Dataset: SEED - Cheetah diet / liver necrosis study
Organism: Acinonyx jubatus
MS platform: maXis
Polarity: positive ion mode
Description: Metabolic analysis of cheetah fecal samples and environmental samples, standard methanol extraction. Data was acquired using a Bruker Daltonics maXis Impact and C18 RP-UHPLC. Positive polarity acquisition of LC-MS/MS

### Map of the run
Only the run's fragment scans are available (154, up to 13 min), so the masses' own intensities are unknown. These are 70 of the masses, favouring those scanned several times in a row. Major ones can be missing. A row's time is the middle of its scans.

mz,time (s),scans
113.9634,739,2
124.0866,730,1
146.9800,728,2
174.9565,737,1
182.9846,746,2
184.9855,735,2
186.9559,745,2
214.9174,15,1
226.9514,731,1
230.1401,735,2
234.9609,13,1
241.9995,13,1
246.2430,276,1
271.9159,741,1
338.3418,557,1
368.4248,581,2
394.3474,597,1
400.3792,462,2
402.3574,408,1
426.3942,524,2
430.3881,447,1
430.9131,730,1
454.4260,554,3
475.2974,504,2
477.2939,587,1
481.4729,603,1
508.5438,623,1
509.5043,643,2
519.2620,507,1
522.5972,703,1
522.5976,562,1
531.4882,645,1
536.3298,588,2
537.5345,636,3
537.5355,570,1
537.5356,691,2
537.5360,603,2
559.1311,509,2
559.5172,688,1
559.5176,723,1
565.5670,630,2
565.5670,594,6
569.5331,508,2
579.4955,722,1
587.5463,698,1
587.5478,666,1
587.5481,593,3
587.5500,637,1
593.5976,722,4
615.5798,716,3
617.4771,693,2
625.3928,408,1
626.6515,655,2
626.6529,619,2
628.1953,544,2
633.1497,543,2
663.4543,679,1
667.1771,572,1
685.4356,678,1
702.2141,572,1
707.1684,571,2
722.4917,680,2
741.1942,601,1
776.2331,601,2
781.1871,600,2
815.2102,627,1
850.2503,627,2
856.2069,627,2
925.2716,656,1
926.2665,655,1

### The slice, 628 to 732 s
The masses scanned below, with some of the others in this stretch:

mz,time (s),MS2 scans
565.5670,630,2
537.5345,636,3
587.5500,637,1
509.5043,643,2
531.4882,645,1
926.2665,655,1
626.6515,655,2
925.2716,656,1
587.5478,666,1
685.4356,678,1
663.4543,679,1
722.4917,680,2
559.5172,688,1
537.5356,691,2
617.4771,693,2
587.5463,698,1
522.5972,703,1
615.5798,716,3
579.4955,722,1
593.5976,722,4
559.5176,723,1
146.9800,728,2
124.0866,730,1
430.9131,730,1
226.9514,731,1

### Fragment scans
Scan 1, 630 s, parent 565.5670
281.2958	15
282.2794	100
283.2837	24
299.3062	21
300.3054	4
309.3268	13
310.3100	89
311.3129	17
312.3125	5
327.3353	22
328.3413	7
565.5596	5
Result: Likely N-[2-(hexadecanoylamino)ethyl]octadecanamide, CCCCCCCCCCCCCCCCCC(=O)NCCNC(=O)CCCCCCCCCCCCCCC or a close isomer (C36H72N2O2, [M+H]+). Estimated probability 0.73. Likely class: Fatty Acyls.
Annotated peaks:
- 310.3100 C20H40NO+
- 309.3268 C20H41N2+
- 299.3062 C18H39N2O+
- 282.2794 C18H36NO+
- 281.2958 C18H37N2+

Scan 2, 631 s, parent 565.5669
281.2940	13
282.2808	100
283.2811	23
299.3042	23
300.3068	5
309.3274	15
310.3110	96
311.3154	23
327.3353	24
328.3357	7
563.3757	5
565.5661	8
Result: Tentative composition C36H73N2O2+. This spectrum alone may not be enough to confirm it. Estimated probability 0.83.
Structure candidates for C36H72N2O2 [M+H]+, most likely first:
- N-[2-(hexadecanoylamino)ethyl]octadecanamide, CCCCCCCCCCCCCCCCCC(=O)NCCNC(=O)CCCCCCCCCCCCCCC 11%
- CCCCCCCCCCCCCCCC(=O)NCCN(CC)C(=O)CCCCCCCCCCCCCCC (in silico) 5%
- other 84%
Annotated peaks:
- 565.5661 C36H73N2O2+ precursor
- 310.3110 C20H40NO+
- 309.3274 C20H41N2+
- 282.2808 C18H36NO+
- 281.2940 C18H37N2+

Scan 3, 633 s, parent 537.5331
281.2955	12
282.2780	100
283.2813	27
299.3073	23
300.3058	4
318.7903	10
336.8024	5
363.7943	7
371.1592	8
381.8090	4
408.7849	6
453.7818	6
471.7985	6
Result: [M+H]+ of C34H68N2O2; a weak lead is N-[2-(hexadecanoylamino)ethyl]hexadecanamide, CCCCCCCCCCCCCCCC(=O)NCCNC(=O)CCCCCCCCCCCCCCC or something close to it. Estimated probability 0.64. Likely class: Fatty Acyls.
Annotated peaks:
- 299.3073 C18H39N2O+
- 282.2780 C18H36NO+
- 281.2955 C18H37N2+

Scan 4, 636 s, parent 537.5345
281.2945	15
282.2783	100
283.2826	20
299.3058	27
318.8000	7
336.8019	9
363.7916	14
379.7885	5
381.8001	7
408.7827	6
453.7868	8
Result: [M+H]+ of C34H68N2O2; a weak lead is N-[2-(hexadecanoylamino)ethyl]hexadecanamide, CCCCCCCCCCCCCCCC(=O)NCCNC(=O)CCCCCCCCCCCCCCC or something close to it. Estimated probability 0.63. Likely class: Fatty Acyls.
Annotated peaks:
- 299.3058 C18H39N2O+
- 282.2783 C18H36NO+
- 281.2945 C18H37N2+

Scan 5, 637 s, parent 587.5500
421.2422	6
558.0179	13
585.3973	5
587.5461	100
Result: Composition C36H72N2NaO2+; not identified further. Another ion of the same compound would help confirm this.

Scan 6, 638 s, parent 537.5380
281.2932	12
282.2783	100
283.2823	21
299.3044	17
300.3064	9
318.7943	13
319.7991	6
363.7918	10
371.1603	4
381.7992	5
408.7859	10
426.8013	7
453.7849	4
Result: [M+H]+ of C34H68N2O2; a weak lead is N-[2-(hexadecanoylamino)ethyl]hexadecanamide, CCCCCCCCCCCCCCCC(=O)NCCNC(=O)CCCCCCCCCCCCCCC or something close to it. Estimated probability 0.65. Likely class: Fatty Acyls.
Annotated peaks:
- 299.3044 C18H39N2O+
- 282.2783 C18H36NO+

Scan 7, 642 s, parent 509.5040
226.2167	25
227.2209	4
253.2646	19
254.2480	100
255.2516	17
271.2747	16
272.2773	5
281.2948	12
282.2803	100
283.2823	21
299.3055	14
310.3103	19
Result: [M+H]+ of C32H64N2O2; a weak lead is N-[2-(tetradecanoylamino)ethyl]hexadecanamide, CCCCCCCCCCCCCCCC(=O)NCCNC(=O)CCCCCCCCCCCCC or something close to it. Estimated probability 0.50. Likely class: Fatty Acyls.
Annotated peaks:
- 310.3103 C20H40NO+
- 299.3055 C18H39N2O+
- 282.2803 C18H36NO+
- 281.2948 C18H37N2+
- 271.2747 C16H35N2O+
- 254.2480 C16H32NO+
- 253.2646 C16H33N2+
- 226.2167 C14H28NO+

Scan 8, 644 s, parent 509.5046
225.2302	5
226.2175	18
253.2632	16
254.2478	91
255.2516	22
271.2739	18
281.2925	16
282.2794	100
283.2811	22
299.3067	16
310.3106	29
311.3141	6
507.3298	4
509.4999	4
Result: [M+H]+ of C32H64N2O2; a weak lead is N-[2-(tetradecanoylamino)ethyl]hexadecanamide, CCCCCCCCCCCCCCCC(=O)NCCNC(=O)CCCCCCCCCCCCC or something close to it. Estimated probability 0.50. Likely class: Fatty Acyls.
Annotated peaks:
- 509.4999 C32H65N2O2+ precursor
- 310.3106 C20H40NO+
- 299.3067 C18H39N2O+
- 282.2794 C18H36NO+
- 271.2739 C16H35N2O+
- 254.2478 C16H32NO+
- 253.2632 C16H33N2+
- 226.2175 C14H28NO+

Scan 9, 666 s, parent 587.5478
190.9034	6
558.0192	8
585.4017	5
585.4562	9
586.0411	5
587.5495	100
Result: Likely inorganic or metal-containing ion. A better scan would help confirm this. Estimated probability 0.78.

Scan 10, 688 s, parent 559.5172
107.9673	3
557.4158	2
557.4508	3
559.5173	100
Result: Composition C34H68N2NaO2+; not identified further. Another ion of the same compound would help confirm this.

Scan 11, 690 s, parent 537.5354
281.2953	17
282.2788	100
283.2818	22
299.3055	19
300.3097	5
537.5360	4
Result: [M+H]+ of C34H68N2O2; a weak lead is N-[2-(hexadecanoylamino)ethyl]hexadecanamide, CCCCCCCCCCCCCCCC(=O)NCCNC(=O)CCCCCCCCCCCCCCC or something close to it. Estimated probability 0.68. Likely class: Fatty Acyls.
Annotated peaks:
- 537.5360 C34H69N2O2+ precursor
- 299.3055 C18H39N2O+
- 282.2788 C18H36NO+
- 281.2953 C18H37N2+

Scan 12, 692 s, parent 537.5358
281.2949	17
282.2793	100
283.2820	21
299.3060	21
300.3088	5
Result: [M+H]+ of C34H68N2O2; a weak lead is N-[2-(hexadecanoylamino)ethyl]hexadecanamide, CCCCCCCCCCCCCCCC(=O)NCCNC(=O)CCCCCCCCCCCCCCC or something close to it. Estimated probability 0.68. Likely class: Fatty Acyls.
Annotated peaks:
- 299.3060 C18H39N2O+
- 282.2793 C18H36NO+
- 281.2949 C18H37N2+

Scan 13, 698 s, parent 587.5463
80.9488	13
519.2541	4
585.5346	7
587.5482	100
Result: Likely inorganic or metal-containing ion. A better scan would help confirm this. Estimated probability 0.78.

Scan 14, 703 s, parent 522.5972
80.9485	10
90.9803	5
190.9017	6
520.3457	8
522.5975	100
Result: Composition C36H76N+; not identified further.

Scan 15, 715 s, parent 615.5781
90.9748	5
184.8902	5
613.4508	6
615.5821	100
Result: Likely inorganic or metal-containing ion. A better scan would help confirm this. Estimated probability 0.78.

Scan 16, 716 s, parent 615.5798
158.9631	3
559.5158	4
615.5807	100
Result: Likely inorganic or metal-containing ion. A better scan would help confirm this. Estimated probability 0.78.

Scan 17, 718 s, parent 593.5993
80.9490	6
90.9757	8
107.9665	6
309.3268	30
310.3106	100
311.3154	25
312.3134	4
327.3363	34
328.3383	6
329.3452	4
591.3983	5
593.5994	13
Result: Likely CCCCCCCCCCCCCCCCCC(=O)NCCNC(=O)CCCCCCCCCCCCCCCCC or a close isomer (C38H76N2O2, [M+H]+). Estimated probability 0.74. Likely class: Fatty Acyls.
Annotated peaks:
- 593.5994 C38H77N2O2+ precursor
- 327.3363 C20H43N2O+
- 310.3106 C20H40NO+
- 309.3268 C20H41N2+

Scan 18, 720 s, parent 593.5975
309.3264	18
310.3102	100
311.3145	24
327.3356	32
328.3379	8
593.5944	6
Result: Likely CCCCCCCCCCCCCCCCCC(=O)NCCNC(=O)CCCCCCCCCCCCCCCCC or a close isomer (C38H76N2O2, [M+H]+). Estimated probability 0.75. Likely class: Fatty Acyls.
Annotated peaks:
- 593.5944 C38H77N2O2+ precursor
- 327.3356 C20H43N2O+
- 310.3102 C20H40NO+
- 309.3264 C20H41N2+

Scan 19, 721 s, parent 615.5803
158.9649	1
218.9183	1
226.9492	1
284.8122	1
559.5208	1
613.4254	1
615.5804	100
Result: Composition C38H76N2NaO2+; not identified further. Another ion of the same compound would help confirm this.

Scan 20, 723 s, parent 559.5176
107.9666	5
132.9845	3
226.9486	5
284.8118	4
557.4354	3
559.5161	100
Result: Likely inorganic or metal-containing ion. Estimated probability 0.65.

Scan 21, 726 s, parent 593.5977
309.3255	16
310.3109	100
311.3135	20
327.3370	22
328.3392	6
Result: Likely CCCCCCCCCCCCCCCCCC(=O)NCCNC(=O)CCCCCCCCCCCCCCCCC or a close isomer (C38H76N2O2, [M+H]+). Estimated probability 0.75. Likely class: Fatty Acyls.
Annotated peaks:
- 327.3370 C20H43N2O+
- 310.3109 C20H40NO+
- 309.3255 C20H41N2+

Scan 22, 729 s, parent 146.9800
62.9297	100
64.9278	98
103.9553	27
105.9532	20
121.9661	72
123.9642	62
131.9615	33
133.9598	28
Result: Likely inorganic or metal-containing ion. Estimated probability 0.80.

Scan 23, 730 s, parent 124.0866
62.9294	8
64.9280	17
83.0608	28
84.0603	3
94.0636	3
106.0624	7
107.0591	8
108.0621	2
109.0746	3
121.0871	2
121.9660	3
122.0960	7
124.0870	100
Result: Composition C6H10N3+; not identified further. A better scan would help confirm this.

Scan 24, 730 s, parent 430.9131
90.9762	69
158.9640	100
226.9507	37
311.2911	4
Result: Likely salt cluster ion. Estimated probability 0.80.

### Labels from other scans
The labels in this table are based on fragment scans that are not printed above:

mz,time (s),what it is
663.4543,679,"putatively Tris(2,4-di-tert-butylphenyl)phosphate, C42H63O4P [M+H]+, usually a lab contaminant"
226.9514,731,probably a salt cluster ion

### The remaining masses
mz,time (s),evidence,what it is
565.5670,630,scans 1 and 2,"likely N-[2-(hexadecanoylamino)ethyl]octadecanamide or an isomer, C36H72N2O2 [M+H]+, usually a lab contaminant"
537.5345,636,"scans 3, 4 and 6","tentatively N-[2-(hexadecanoylamino)ethyl]hexadecanamide or an isomer, C34H68N2O2 [M+H]+, usually a lab contaminant"
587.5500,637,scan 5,probably C36H72N2NaO2+
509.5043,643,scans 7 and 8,"tentatively N-[2-(tetradecanoylamino)ethyl]hexadecanamide or an isomer, C32H64N2O2 [M+H]+, usually a lab contaminant"
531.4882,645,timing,"probably [M+Na]+ of the molecule that gives 509.5043 (C32H64N2O2), usually a lab contaminant"
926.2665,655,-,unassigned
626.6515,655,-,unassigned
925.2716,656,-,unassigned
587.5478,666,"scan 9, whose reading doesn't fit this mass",unassigned
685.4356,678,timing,"probably [M+Na]+ of the molecule that gives 663.4543 (putatively Tris(2,4-di-tert-butylphenyl)phosphate), usually a lab contaminant"
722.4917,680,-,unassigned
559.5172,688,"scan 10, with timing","probably [M+Na]+ of the molecule that gives 537.5356 (tentatively N-[2-(hexadecanoylamino)ethyl]hexadecanamide or an isomer), usually a lab contaminant"
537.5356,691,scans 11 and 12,"tentatively N-[2-(hexadecanoylamino)ethyl]hexadecanamide or an isomer, C34H68N2O2 [M+H]+, usually a lab contaminant"
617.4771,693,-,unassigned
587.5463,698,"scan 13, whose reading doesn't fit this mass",unassigned
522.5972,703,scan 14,probably C36H76N+
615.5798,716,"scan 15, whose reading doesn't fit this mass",unassigned
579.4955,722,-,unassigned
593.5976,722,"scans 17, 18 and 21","likely CCCCCCCCCCCCCCCCCC(=O)NCCNC(=O)CCCCCCCCCCCCCCCCC or an isomer, C38H76N2O2 [M+H]+, usually a lab contaminant"
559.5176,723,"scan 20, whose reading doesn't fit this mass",unassigned
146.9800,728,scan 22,probably an inorganic or metal-containing ion
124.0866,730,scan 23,probably C6H10N3+
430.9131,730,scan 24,probably a salt cluster ion

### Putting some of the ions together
- At 643 s, 2 masses probably come from one molecule, tentatively N-[2-(tetradecanoylamino)ethyl]hexadecanamide or an isomer (C32H64N2O2), usually a lab contaminant: 509.5043 [M+H]+ and 531.4882 [M+Na]+.
- At 679 s, 2 masses probably come from one molecule, putatively Tris(2,4-di-tert-butylphenyl)phosphate (C42H63O4P), usually a lab contaminant: 663.4543 [M+H]+ and 685.4356 [M+Na]+.
- At 691 s, 2 masses probably come from one molecule, tentatively N-[2-(hexadecanoylamino)ethyl]hexadecanamide or an isomer (C34H68N2O2), usually a lab contaminant: 537.5356 [M+H]+ and 559.5172 [M+Na]+.